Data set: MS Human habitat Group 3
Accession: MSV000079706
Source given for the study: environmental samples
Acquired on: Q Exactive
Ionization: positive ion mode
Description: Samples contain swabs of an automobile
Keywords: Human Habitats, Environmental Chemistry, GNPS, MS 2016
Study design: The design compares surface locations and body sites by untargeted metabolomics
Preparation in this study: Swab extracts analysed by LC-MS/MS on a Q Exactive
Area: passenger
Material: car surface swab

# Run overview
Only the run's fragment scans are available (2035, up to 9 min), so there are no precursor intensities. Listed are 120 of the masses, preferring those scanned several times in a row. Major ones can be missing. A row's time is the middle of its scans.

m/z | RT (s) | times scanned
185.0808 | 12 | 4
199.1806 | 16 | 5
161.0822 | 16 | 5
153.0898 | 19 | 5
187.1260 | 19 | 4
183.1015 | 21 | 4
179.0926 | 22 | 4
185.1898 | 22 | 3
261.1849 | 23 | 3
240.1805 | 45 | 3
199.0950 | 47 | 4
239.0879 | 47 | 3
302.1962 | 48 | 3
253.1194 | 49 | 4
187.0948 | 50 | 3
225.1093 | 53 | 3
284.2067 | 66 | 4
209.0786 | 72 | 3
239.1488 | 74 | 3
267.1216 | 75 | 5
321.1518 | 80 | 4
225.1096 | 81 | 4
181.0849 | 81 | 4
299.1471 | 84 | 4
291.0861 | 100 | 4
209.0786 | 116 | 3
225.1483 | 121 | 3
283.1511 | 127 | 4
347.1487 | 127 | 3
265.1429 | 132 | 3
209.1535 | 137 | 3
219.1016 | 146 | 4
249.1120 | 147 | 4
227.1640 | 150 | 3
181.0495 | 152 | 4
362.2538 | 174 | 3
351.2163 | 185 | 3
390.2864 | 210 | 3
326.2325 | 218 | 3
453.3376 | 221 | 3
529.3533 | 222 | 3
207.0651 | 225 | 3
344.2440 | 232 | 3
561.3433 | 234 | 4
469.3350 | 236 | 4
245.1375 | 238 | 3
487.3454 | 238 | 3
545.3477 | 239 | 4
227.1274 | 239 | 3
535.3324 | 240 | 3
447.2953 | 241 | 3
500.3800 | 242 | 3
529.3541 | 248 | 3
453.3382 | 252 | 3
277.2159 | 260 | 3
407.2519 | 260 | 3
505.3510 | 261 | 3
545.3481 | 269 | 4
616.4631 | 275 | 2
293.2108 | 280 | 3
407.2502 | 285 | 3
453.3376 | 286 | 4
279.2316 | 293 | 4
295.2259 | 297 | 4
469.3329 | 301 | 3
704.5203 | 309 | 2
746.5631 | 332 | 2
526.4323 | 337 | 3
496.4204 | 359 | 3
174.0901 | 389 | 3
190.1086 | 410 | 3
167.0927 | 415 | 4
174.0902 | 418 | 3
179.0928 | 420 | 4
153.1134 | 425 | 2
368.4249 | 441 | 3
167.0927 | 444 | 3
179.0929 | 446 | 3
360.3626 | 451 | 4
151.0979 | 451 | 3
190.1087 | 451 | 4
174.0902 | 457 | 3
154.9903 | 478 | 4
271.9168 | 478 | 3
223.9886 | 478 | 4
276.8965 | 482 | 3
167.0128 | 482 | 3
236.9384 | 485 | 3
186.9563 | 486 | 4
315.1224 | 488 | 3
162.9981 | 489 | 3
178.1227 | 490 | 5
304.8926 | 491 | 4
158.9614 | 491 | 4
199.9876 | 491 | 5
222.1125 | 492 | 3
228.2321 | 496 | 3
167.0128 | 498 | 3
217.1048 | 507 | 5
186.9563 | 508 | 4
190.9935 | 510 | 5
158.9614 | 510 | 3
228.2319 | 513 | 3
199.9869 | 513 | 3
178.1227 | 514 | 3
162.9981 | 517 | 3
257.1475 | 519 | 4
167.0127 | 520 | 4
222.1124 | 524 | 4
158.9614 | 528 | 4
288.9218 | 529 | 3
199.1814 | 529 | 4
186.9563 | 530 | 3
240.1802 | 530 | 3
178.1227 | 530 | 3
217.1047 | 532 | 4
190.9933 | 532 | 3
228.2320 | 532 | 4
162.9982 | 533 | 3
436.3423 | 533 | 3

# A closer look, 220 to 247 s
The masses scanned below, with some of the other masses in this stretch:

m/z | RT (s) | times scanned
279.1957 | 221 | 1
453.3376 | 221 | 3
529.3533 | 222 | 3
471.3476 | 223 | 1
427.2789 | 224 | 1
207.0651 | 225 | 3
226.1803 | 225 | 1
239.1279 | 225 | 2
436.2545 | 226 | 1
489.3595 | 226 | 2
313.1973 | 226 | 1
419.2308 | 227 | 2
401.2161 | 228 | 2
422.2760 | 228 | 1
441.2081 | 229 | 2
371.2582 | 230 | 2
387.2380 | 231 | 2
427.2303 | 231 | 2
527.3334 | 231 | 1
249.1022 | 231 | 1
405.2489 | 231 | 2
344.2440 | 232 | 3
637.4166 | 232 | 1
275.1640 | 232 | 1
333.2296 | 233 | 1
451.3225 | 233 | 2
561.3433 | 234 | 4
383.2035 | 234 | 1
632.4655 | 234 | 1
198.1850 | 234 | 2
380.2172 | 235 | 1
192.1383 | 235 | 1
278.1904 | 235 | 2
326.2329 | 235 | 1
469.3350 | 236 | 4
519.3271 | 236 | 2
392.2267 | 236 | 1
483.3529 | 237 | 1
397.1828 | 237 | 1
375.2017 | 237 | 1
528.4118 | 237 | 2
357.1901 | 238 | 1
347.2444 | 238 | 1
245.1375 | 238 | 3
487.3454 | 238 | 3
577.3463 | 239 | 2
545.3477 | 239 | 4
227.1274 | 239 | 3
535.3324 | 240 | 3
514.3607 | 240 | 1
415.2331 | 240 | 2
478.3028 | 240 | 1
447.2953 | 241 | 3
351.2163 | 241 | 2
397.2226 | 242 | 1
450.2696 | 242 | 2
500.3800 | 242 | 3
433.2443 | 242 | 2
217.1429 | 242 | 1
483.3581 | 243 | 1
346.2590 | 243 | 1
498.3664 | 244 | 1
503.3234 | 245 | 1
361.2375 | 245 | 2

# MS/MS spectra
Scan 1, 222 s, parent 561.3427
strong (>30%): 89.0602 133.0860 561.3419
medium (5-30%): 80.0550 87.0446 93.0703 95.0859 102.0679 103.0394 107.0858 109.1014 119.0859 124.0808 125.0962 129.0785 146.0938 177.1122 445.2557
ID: The ion is best explained as C32H49O8+.
Peaks:
  561.3419 C32H49O8+ (precursor)
  125.0962 C8H13O+
  119.0859 C9H11+
  109.1014 C8H13+
  107.0858 C8H11+
  103.0394 C4H7O3+
  95.0859 C7H11+
  93.0703 C7H9+
  87.0446 C4H7O2+

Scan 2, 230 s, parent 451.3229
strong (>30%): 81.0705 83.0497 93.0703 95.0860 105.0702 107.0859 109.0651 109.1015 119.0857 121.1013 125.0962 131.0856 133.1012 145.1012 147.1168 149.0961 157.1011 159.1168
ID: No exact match. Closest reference: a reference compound, CC1(C(=O)O)CCC2(C)CCC3(C)C(=C2C1)CC(=O)C1C2(C)CCC(=O)C(C)(C)C2CCC13C ([M+H]+ 469.3312), shifted by -18.0106 (-H2O). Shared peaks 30, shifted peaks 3. That gives C30H43O3+. Reads as water lost: an anhydro form, or an in-source dehydration ion of the same compound. Treat the relationship as a lead only.
Peaks:
  159.1168 C12H15+
  157.1011 C12H13+
  149.0961 C10H13O+
  147.1168 C11H15+
  145.1012 C11H13+
  131.0856 C10H11+
  121.1013 C9H13+
  119.0857 C9H11+
  109.1015 C8H13+
  109.0651 C7H9O+
  107.0859 C8H11+
  105.0702 C8H9+
  95.0860 C7H11+
  93.0703 C7H9+
  83.0497 C5H7O+
  81.0705 C6H9+

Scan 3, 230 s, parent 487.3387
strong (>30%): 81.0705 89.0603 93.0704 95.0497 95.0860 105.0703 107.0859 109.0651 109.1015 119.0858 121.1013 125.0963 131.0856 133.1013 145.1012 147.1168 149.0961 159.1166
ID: Low-mass fragments fit 159.1166 C12H15+, 149.0961 C10H13O+, 147.1168 C11H15+, 145.1012 C11H13+, 131.0856 C10H11+, 125.0963 C8H13O+, 121.1013 C9H13+, 119.0858 C9H11+, 109.1015 C8H13+, 109.0651 C7H9O+, 107.0859 C8H11+, 105.0703 C8H9+, 95.0860 C7H11+, 95.0497 C6H7O+, 93.0704 C7H9+, 89.0603 C4H9O2+, 81.0705 C6H9+. Commonly read as 89.0603 (polyethylene glycol unit), though other structures fit. Candidate ion formulas, none certain: C25H47N2O7+ 0.18. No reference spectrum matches.

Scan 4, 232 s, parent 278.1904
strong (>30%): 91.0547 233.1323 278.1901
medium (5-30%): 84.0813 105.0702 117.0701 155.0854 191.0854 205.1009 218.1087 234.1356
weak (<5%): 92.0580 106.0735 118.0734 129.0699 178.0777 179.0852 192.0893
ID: Ion formula C20H24N+; adduct and structure open. Class: Dibenzocycloheptenes.
Peaks:
  278.1901 C20H24N+ (precursor)
  233.1323 C18H17+ (loss of C2H7N)
  218.1087 C17H14+•
  205.1009 C16H13+ (loss of C4H11N)
  191.0854 C15H11+ (loss of C5H13N)
  179.0852 C14H11+ (loss of C6H13N)
  155.0854 C12H11+
  129.0699 C10H9+
  117.0701 C9H9+
  105.0702 C8H9+
  91.0547 C7H7+
  84.0813 C5H10N+

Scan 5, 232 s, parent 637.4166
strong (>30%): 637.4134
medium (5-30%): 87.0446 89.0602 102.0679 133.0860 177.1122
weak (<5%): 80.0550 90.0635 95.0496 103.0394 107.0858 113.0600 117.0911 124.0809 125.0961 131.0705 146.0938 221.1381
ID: Low-mass fragments fit 131.0705 C6H11O3+, 117.0911 C6H13O2+, 113.0600 C6H9O2+, 107.0858 C8H11+, 103.0394 C4H7O3+, 95.0496 C6H7O+, 89.0602 C4H9O2+, 87.0446 C4H7O2+. Commonly read as 89.0602 (polyethylene glycol unit), though other structures fit. Candidate ion formulas, none certain: C32H61O12+ 0.44. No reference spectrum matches.

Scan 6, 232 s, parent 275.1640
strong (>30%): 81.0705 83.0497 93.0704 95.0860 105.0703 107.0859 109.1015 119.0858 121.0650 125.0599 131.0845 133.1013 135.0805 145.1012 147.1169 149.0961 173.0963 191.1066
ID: Low-mass fragments fit 147.1169 C11H15+, 145.1012 C11H13+, 135.0805 C9H11O+, 125.0599 C7H9O2+, 121.0650 C8H9O+, 119.0858 C9H11+, 109.1015 C8H13+, 107.0859 C8H11+, 105.0703 C8H9+, 95.0860 C7H11+, 93.0704 C7H9+, 83.0497 C5H7O+, 81.0705 C6H9+. No formula scored well. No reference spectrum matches.

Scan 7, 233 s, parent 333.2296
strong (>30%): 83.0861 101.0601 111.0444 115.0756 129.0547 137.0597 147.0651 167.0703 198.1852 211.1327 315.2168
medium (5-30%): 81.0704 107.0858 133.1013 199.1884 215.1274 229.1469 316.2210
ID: Low-mass fragments fit 129.0547 C6H9O3+, 115.0756 C6H11O2+, 111.0444 C6H7O2+, 107.0858 C8H11+, 101.0601 C5H9O2+, 83.0861 C6H11+, 81.0704 C6H9+. No formula scored well. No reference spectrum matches.

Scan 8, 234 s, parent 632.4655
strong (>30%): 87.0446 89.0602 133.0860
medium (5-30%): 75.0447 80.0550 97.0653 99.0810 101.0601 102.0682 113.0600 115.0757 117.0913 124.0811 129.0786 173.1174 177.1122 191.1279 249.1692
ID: Candidate ion formulas, none certain: C34H67NO7P+ 0.62. If right, neutral C34H66NO7P, [M+H]+. Assuming C34H67NO7P+: fragment formulas: 191.1279 C9H19O4+, 173.1174 C9H17O3+, 117.0913 C6H13O2+, 115.0757 C6H11O2+, 113.0600 C6H9O2+, 101.0601 C5H9O2+, 99.0810 C6H11O+, 97.0653 C6H9O+, 87.0446 C4H7O2+, 75.0447 C3H7O2+. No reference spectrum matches.

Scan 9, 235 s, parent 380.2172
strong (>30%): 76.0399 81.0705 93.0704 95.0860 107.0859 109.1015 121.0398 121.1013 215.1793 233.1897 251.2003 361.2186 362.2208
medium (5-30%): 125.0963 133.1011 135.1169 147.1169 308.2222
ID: Low-mass fragments fit 147.1169 C11H15+, 135.1169 C10H15+, 125.0963 C8H13O+, 121.1013 C9H13+, 109.1015 C8H13+, 107.0859 C8H11+, 95.0860 C7H11+, 93.0704 C7H9+, 81.0705 C6H9+, 76.0399 C2H6NO2+. Candidate ion formulas, none certain: C19H30N3O5+ 0.28. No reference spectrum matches.

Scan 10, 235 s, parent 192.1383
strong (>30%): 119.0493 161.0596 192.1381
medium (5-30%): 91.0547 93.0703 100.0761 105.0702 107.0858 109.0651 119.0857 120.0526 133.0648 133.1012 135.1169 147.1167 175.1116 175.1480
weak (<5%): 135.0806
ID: Ion formula C12H18NO+; adduct and structure open.
Peaks:
  192.1381 C12H18NO+ (precursor)
  175.1116 C12H15O+ (loss of NH3)
  147.1167 C11H15+ (loss of CH3NO)
  135.1169 C10H15+ (loss of C2H3NO)
  135.0806 C9H11O+ (loss of C3H7N)
  133.0648 C9H9O+ (loss of C3H9N)
  119.0857 C9H11+ (loss of C3H7NO)
  119.0493 C8H7O+ (loss of C4H11N)
  109.0651 C7H9O+ (loss of C5H9N)
  107.0858 C8H11+ (loss of C4H7NO)
  105.0702 C8H9+ (loss of C4H9NO)
  100.0761 C5H10NO+ (loss of C7H8)
  93.0703 C7H9+ (loss of C5H9NO)
  91.0547 C7H7+

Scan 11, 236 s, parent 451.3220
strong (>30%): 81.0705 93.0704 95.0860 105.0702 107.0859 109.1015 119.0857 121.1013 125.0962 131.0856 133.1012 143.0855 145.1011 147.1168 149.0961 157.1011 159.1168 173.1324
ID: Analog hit: enoxolone | CC1(C(=O)O)CCC2(C)CCC3(C)C(=CC(=O)C4C5(C)CCC(O)C(C)(C)C5CCC43C)C2C1 | [M+H-H2O]+ | delta -2.0157 | -H2. 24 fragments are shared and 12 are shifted. That gives C30H43O3+. The link is tentative.
Peaks:
  173.1324 C13H17+
  159.1168 C12H15+
  157.1011 C12H13+
  149.0961 C10H13O+
  147.1168 C11H15+
  145.1011 C11H13+
  143.0855 C11H11+
  131.0856 C10H11+
  121.1013 C9H13+
  119.0857 C9H11+
  109.1015 C8H13+
  107.0859 C8H11+
  105.0702 C8H9+
  95.0860 C7H11+
  93.0704 C7H9+
  81.0705 C6H9+

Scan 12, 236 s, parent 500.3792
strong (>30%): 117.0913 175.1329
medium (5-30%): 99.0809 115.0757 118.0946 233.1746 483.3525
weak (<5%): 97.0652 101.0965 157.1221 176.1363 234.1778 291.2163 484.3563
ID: Likely PPG (8), CC(O)COC(C)COC(C)COC(C)COC(C)COC(C)COC(C)COC(C)CO (C24H50O9, [M+NH4]+). Class: Organooxygen compounds.
Peaks:
  483.3525 C24H51O9+ (loss of NH3)
  233.1746 C12H25O4+
  175.1329 C9H19O3+
  117.0913 C6H13O2+
  115.0757 C6H11O2+
  99.0809 C6H11O+
Ranked candidates for C24H50O9 [M+NH4]+:
  PPG (8), CC(O)COC(C)COC(C)COC(C)COC(C)COC(C)COC(C)COC(C)CO (77%)
  OCCCOCCCOCCCOCCCOCCCOCCCOCCCOCCCO (5%)
  CC(O)COC(C)COC(C)COC(C)COCC(C)OCC(C)OCC(C)OCC(C)O (4%)
  something else (14%)

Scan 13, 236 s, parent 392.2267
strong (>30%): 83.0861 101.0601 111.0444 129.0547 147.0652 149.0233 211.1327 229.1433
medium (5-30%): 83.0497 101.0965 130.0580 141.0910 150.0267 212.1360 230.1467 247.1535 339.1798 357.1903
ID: Ion C18H34NO8+, likely [M+NH4]+ of C18H30O8; structure open.
Peaks:
  357.1903 C18H29O7+ (loss of H2O + NH3)
  339.1798 C18H27O6+ (loss of 2 H2O + NH3)
  247.1535 C12H23O5+
  229.1433 C12H21O4+
  211.1327 C12H19O3+
  149.0233 C8H5O3+
  147.0652 C6H11O4+
  141.0910 C8H13O2+
  129.0547 C6H9O3+
  111.0444 C6H7O2+
  101.0965 C6H13O+
  101.0601 C5H9O2+
  83.0861 C6H11+
  83.0497 C5H7O+
Ranked candidates for C18H30O8 [M+NH4]+:
  6-[6-(5-carboxypentanoyloxy)hexoxy]-6-oxohexanoic acid, O=C(O)CCCCC(=O)OCCCCCCOC(=O)CCCCC(=O)O (16%)
  6-[4-(5-carboxypentanoyloxy)hexoxy]-6-oxohexanoic acid, CCC(CCCOC(=O)CCCCC(=O)O)OC(=O)CCCCC(=O)O (4%)
  CC(CCCOC(=O)CCCCC(=O)O)COC(=O)CCCCC(=O)O (4%)
  6-[5-(5-carboxypentanoyloxy)hexoxy]-6-oxohexanoic acid, CC(CCCCOC(=O)CCCCC(=O)O)OC(=O)CCCCC(=O)O (4%)
  CC(CCOC(=O)CCCCC(=O)O)CCOC(=O)CCCCC(=O)O (3%)
  something else (69%)

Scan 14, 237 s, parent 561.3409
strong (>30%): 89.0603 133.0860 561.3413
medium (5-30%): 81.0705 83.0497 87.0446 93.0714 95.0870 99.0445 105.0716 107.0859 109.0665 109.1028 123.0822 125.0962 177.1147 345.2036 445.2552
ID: Tentative composition C30H50NaO8+. A better scan would help confirm this.
Peaks:
  561.3413 C30H50NaO8+ (precursor)
  445.2552 C24H38NaO6+
  345.2036 C19H30NaO4+
  125.0962 C8H13O+
  107.0859 C8H11+
  99.0445 C5H7O2+
  87.0446 C4H7O2+
  83.0497 C5H7O+
  81.0705 C6H9+

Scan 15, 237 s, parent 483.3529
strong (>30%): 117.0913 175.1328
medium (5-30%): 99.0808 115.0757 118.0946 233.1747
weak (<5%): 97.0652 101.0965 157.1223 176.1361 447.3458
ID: Elutes with scan 12, and the two masses fit one molecule, C24H50O9, as [M+NH4]+ there and [M+H]+ here. Tentatively PPG (8), CC(O)COC(C)COC(C)COC(C)COC(C)COC(C)COC(C)COC(C)CO (C24H50O9, [M+H]+). Class: Organooxygen compounds.
Peaks:
  233.1747 C12H25O4+
  175.1328 C9H19O3+
  117.0913 C6H13O2+
  115.0757 C6H11O2+
  99.0808 C6H11O+
Ranked candidates for C24H50O9 [M+H]+:
  PPG (8), CC(O)COC(C)COC(C)COC(C)COC(C)COC(C)COC(C)COC(C)CO (63%)
  CC(O)COC(C)COC(C)COC(C)COCC(C)OCC(C)OCC(C)OCC(C)O (6%)
  OCCCOCCCOCCCOCCCOCCCOCCCOCCCOCCCO (6%)
  something else (25%)

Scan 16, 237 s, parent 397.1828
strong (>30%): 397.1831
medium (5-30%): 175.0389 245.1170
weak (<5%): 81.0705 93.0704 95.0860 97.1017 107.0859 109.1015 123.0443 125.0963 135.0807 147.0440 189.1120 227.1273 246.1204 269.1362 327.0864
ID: Elutes with scan 13, and the two masses fit one molecule, C18H30O8, as [M+NH4]+ there and [M+Na]+ here. The ion is then C18H30NaO8+.
Peaks:
  397.1831 C18H30NaO8+ (precursor)
  269.1362 C12H22NaO5+
  245.1170 C15H17O3+
  227.1273 C12H19O4+
  189.1120 C9H17O4+
  175.0389 C10H7O3+
  147.0440 C9H7O2+
  135.0807 C9H11O+
  125.0963 C8H13O+
  123.0443 C7H7O2+
  109.1015 C8H13+
  107.0859 C8H11+
  97.1017 C7H13+
  95.0860 C7H11+
  93.0704 C7H9+
  81.0705 C6H9+

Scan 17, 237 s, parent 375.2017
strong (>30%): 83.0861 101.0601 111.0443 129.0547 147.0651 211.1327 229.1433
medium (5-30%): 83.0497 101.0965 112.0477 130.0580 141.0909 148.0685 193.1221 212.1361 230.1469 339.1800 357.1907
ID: Tentative composition C18H31O8+.
Peaks:
  357.1907 C18H29O7+ (loss of H2O)
  339.1800 C18H27O6+ (loss of 2 H2O)
  229.1433 C12H21O4+
  211.1327 C12H19O3+
  193.1221 C12H17O2+
  147.0651 C6H11O4+
  141.0909 C8H13O2+
  129.0547 C6H9O3+
  111.0443 C6H7O2+
  101.0965 C6H13O+
  101.0601 C5H9O2+
  83.0861 C6H11+
  83.0497 C5H7O+

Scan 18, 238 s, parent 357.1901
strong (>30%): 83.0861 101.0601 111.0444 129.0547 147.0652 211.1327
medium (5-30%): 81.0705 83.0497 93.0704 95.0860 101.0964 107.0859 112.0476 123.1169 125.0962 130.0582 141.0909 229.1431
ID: Elutes with scan 13, and together they fit one molecule, C18H30O8, as [M+NH4]+ there and [M+H-H2O]+ here. That would make the ion C18H29O7+.
Peaks:
  229.1431 C12H21O4+
  211.1327 C12H19O3+
  147.0652 C6H11O4+
  141.0909 C8H13O2+
  129.0547 C6H9O3+
  125.0962 C8H13O+
  123.1169 C9H15+
  111.0444 C6H7O2+
  107.0859 C8H11+
  101.0964 C6H13O+
  101.0601 C5H9O2+
  95.0860 C7H11+
  93.0704 C7H9+
  83.0861 C6H11+
  83.0497 C5H7O+
  81.0705 C6H9+

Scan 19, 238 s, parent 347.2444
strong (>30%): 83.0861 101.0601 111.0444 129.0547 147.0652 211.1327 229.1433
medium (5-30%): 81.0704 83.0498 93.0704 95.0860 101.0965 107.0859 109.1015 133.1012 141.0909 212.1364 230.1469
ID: Ion C18H35O6+, likely [M+H]+ of C18H34O6; structure open.
Peaks:
  229.1433 C12H21O4+
  147.0652 C6H11O4+
  141.0909 C8H13O2+
  129.0547 C6H9O3+
  111.0444 C6H7O2+
  109.1015 C8H13+
  107.0859 C8H11+
  101.0965 C6H13O+
  101.0601 C5H9O2+
  95.0860 C7H11+
  93.0704 C7H9+
  83.0861 C6H11+
  83.0498 C5H7O+
  81.0704 C6H9+
Ranked candidates for C18H34O6 [M+H]+:
  bis(6-hydroxyhexyl) hexanedioate, O=C(CCCCC(=O)OCCCCCCO)OCCCCCCO (21%)
  something else (79%)

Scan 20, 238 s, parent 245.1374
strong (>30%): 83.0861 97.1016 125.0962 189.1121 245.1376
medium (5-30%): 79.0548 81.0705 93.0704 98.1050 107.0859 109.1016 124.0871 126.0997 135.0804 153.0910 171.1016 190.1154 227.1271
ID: Ion formula C12H21O5+; adduct and structure open. May be an in-source fragment.
Peaks:
  245.1376 C12H21O5+ (precursor)
  189.1121 C9H17O4+ (loss of C3H4O)
  171.1016 C9H15O3+ (loss of C3H6O2)
  153.0910 C9H13O2+ (loss of C3H8O3)
  135.0804 C9H11O+
  125.0962 C8H13O+
  109.1016 C8H13+
  107.0859 C8H11+
  97.1016 C7H13+
  93.0704 C7H9+
  83.0861 C6H11+
  81.0705 C6H9+
  79.0548 C6H7+

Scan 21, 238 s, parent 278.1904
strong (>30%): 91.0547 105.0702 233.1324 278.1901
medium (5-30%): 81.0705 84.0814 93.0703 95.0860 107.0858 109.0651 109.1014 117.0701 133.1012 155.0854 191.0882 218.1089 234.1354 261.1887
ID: Ion formula C20H24N+; adduct and structure open.
Peaks:
  278.1901 C20H24N+ (precursor)
  233.1324 C18H17+ (loss of C2H7N)
  218.1089 C17H14+•
  155.0854 C12H11+
  117.0701 C9H9+
  109.1014 C8H13+
  107.0858 C8H11+
  105.0702 C8H9+
  95.0860 C7H11+
  93.0703 C7H9+
  91.0547 C7H7+
  84.0814 C5H10N+
  81.0705 C6H9+

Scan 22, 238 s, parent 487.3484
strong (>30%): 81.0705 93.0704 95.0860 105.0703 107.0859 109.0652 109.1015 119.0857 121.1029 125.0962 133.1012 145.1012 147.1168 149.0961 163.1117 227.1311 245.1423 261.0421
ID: Low-mass fragments fit 147.1168 C11H15+, 145.1012 C11H13+, 125.0962 C8H13O+, 119.0857 C9H11+, 109.1015 C8H13+, 109.0652 C7H9O+, 107.0859 C8H11+, 105.0703 C8H9+, 95.0860 C7H11+, 93.0704 C7H9+, 81.0705 C6H9+. Candidate ion formulas, none certain: C24H47N4O6+ 0.17. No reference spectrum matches.

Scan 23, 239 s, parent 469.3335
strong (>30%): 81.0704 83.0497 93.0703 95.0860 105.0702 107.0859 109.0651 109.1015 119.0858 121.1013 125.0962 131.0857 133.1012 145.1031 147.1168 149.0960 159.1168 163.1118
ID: [M+H]+ of C30H44O4; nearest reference CC1(C(=O)O)CCC2(C)CCC3(C)C(=C2C1)CC(=O)C1C2(C)CCC(=O)C(C)(C)C2CCC13C, or a close isomer.
Peaks:
  163.1118 C11H15O+
  159.1168 C12H15+
  149.0960 C10H13O+
  147.1168 C11H15+
  131.0857 C10H11+
  121.1013 C9H13+
  119.0858 C9H11+
  109.1015 C8H13+
  109.0651 C7H9O+
  107.0859 C8H11+
  105.0702 C8H9+
  95.0860 C7H11+
  93.0703 C7H9+
  83.0497 C5H7O+
  81.0704 C6H9+

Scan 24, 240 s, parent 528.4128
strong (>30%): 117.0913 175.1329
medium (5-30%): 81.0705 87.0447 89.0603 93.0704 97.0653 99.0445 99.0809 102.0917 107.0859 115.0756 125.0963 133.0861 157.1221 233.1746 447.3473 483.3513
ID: Ion C26H58NO9+, likely [M+NH4]+ of C26H54O9; structure open. Class: Organooxygen compounds.
Peaks:
  233.1746 C12H25O4+
  175.1329 C9H19O3+
  157.1221 C9H17O2+
  125.0963 C8H13O+
  117.0913 C6H13O2+
  115.0756 C6H11O2+
  107.0859 C8H11+
  99.0809 C6H11O+
  99.0445 C5H7O2+
  97.0653 C6H9O+
  93.0704 C7H9+
  89.0603 C4H9O2+
  87.0447 C4H7O2+
  81.0705 C6H9+
Ranked candidates for C26H54O9 [M+NH4]+:
  CCOCC(C)OCC(C)OCC(C)OCC(C)OCC(C)OCC(C)OCC(C)OCC(C)O (22%)
  CCOC(C)COC(C)COC(C)COC(C)COC(C)COC(C)COC(C)COC(C)CO (15%)
  something else (63%)

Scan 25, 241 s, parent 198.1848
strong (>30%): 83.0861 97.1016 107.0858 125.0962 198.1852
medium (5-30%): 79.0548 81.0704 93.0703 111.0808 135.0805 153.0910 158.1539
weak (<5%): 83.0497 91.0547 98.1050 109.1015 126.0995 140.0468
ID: Ion formula C12H24NO+; adduct and structure open.
Peaks:
  198.1852 C12H24NO+ (precursor)
  158.1539 C9H20NO+ (loss of C3H4)
  125.0962 C8H13O+ (loss of C4H11N)
  111.0808 C7H11O+ (loss of C5H13N)
  109.1015 C8H13+ (loss of C4H11NO)
  107.0858 C8H11+
  97.1016 C7H13+
  93.0703 C7H9+
  83.0861 C6H11+
  81.0704 C6H9+
  79.0548 C6H7+

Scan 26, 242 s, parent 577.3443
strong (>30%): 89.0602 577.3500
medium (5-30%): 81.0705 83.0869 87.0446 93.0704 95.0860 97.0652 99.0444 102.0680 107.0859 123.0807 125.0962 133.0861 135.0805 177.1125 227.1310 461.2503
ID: Low-mass fragments fit 135.0805 C9H11O+, 125.0962 C8H13O+, 123.0807 C8H11O+, 107.0859 C8H11+, 99.0444 C5H7O2+, 97.0652 C6H9O+, 95.0860 C7H11+, 93.0704 C7H9+, 89.0602 C4H9O2+, 87.0446 C4H7O2+, 81.0705 C6H9+. Commonly read as 89.0602 (polyethylene glycol unit), though other structures fit. Candidate ion formulas, none certain: C26H49N4O10+ 0.10. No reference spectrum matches.

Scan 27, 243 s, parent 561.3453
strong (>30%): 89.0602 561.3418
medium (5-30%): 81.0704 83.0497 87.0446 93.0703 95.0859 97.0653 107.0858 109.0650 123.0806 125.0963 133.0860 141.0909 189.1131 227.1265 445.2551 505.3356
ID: Low-mass fragments fit 125.0963 C8H13O+, 123.0806 C8H11O+, 109.0650 C7H9O+, 107.0858 C8H11+, 97.0653 C6H9O+, 95.0859 C7H11+, 93.0703 C7H9+, 89.0602 C4H9O2+, 87.0446 C4H7O2+, 83.0497 C5H7O+, 81.0704 C6H9+. Commonly read as 89.0602 (polyethylene glycol unit), though other structures fit. No formula scored well. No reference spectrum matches.

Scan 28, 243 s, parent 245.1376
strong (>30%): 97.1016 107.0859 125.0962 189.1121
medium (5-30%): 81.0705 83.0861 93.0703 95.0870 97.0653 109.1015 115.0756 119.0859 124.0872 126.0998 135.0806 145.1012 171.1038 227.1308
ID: Neutral losses: C6H10O5 to 83.0861. Candidate ion formulas, none certain: C12H21O5+ 0.85. If right, neutral C12H20O5, [M+H]+. Assuming C12H21O5+: fragments: 189.1121 C9H17O4+, 145.1012 C11H13+, 135.0806 C9H11O+, 125.0962 C8H13O+, 119.0859 C9H11+, 115.0756 C6H11O2+, 109.1015 C8H13+, 107.0859 C8H11+, 97.1016 C7H13+, 97.0653 C6H9O+, 93.0703 C7H9+, 83.0861 C6H11+, 81.0705 C6H9+. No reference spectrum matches. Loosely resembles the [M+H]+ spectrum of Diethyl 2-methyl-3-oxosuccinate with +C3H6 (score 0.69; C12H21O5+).

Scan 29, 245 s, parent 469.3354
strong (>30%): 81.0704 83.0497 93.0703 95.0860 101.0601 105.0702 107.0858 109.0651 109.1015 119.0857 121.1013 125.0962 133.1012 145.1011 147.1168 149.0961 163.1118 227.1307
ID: Low-mass fragments fit 163.1118 C11H15O+, 147.1168 C11H15+, 145.1011 C11H13+, 125.0962 C8H13O+, 121.1013 C9H13+, 119.0857 C9H11+, 109.1015 C8H13+, 109.0651 C7H9O+, 107.0858 C8H11+, 105.0702 C8H9+, 101.0601 C5H9O2+, 95.0860 C7H11+, 93.0703 C7H9+, 83.0497 C5H7O+, 81.0704 C6H9+. Candidate ion formulas, none certain: C27H49O4S+ 0.22; C23H49O9+ 0.10. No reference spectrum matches.

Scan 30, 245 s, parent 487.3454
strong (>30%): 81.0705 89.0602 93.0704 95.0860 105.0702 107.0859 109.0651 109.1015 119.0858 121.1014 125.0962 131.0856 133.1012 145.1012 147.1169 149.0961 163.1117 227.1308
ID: Low-mass fragments fit 147.1169 C11H15+, 145.1012 C11H13+, 131.0856 C10H11+, 125.0962 C8H13O+, 121.1014 C9H13+, 119.0858 C9H11+, 109.1015 C8H13+, 109.0651 C7H9O+, 107.0859 C8H11+, 105.0702 C8H9+, 95.0860 C7H11+, 93.0704 C7H9+, 89.0602 C4H9O2+, 81.0705 C6H9+. Commonly read as 89.0602 (polyethylene glycol unit), though other structures fit. No formula scored well. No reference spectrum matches.

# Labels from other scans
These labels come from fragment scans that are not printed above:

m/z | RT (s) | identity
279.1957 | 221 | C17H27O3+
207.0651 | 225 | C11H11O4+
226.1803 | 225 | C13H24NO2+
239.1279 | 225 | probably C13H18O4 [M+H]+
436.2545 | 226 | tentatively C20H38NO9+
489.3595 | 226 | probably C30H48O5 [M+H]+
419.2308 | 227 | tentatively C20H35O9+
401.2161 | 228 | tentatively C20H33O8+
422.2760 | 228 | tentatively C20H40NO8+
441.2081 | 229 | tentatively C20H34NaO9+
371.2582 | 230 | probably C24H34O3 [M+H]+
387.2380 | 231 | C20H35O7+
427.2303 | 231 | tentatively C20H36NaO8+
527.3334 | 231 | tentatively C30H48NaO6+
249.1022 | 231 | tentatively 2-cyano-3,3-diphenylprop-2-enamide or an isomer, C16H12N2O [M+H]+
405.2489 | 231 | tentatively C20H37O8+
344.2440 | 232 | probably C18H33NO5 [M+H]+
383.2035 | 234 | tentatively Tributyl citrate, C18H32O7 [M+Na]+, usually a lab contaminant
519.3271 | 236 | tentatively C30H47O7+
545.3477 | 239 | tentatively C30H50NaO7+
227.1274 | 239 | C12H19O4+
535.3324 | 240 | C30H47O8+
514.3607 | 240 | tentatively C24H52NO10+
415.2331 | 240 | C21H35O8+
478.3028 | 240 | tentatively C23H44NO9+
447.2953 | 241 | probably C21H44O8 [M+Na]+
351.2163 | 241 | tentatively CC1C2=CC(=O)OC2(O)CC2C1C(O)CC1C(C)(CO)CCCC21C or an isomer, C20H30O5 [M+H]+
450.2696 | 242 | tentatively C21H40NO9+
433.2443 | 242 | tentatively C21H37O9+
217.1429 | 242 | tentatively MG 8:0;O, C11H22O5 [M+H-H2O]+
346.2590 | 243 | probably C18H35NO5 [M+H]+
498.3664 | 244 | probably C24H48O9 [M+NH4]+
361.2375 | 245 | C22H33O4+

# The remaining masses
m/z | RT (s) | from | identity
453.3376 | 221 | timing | probably [M+H-2H2O]+ of the molecule that gives 489.3595 (C30H48O5)
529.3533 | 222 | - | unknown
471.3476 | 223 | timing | probably [M+H-H2O]+ of the molecule that gives 489.3595 (C30H48O5)
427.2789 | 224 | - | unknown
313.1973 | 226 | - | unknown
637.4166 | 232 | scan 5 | unknown
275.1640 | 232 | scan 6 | unknown
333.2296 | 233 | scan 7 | unknown
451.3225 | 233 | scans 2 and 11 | C30H43O3+
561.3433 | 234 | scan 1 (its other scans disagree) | C32H49O8+
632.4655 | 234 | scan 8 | unknown
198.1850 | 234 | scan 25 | C12H24NO+
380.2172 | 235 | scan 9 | unknown
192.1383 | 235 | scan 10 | C12H18NO+
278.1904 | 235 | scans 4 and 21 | C20H24N+
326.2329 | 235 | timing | probably [M+H-H2O]+ of the molecule that gives 344.2440 (C18H33NO5)
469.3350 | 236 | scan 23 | tentatively CC1(C(=O)O)CCC2(C)CCC3(C)C(=C2C1)CC(=O)C1C2(C)CCC(=O)C(C)(C)C2CCC13C or an isomer, C30H44O4 [M+H]+
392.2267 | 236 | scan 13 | probably C18H30O8 [M+NH4]+
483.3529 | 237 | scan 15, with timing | probably [M+H]+ of the molecule that gives 500.3800 (likely PPG (8)), usually a lab contaminant
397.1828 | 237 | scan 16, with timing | probably [M+Na]+ of the molecule that gives 392.2267 (C18H30O8)
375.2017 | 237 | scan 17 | tentatively C18H31O8+
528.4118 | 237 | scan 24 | probably C26H54O9 [M+NH4]+
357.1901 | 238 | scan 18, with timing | probably [M+H-H2O]+ of the molecule that gives 392.2267 (C18H30O8)
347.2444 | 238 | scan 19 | probably C18H34O6 [M+H]+
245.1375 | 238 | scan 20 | C12H21O5+
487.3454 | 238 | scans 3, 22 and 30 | unknown
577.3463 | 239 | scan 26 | unknown
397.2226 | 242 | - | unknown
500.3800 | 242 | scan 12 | likely PPG (8), C24H50O9 [M+NH4]+, usually a lab contaminant
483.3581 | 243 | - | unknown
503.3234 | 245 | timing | probably [M+Na]+ of the molecule that gives 498.3664 (C24H48O9)

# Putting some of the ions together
- At 226 s, 3 masses probably come from one molecule, C30H48O5: 489.3595 [M+H]+, 471.3476 [M+H-H2O]+ and 453.3376 [M+H-2H2O]+.
- At 232 s, 2 masses probably come from one molecule, C18H33NO5: 344.2440 [M+H]+ and 326.2329 [M+H-H2O]+.
- At 236 s, 3 masses probably come from one molecule, C18H30O8: 392.2267 [M+NH4]+, 397.1828 [M+Na]+ and 357.1901 [M+H-H2O]+.
- At 242 s, 2 masses probably come from one molecule, likely PPG (8) (C24H50O9), usually a lab contaminant: 500.3800 [M+NH4]+ and 483.3529 [M+H]+.
- At 244 s, 2 masses probably come from one molecule, C24H48O9: 498.3664 [M+NH4]+ and 503.3234 [M+Na]+.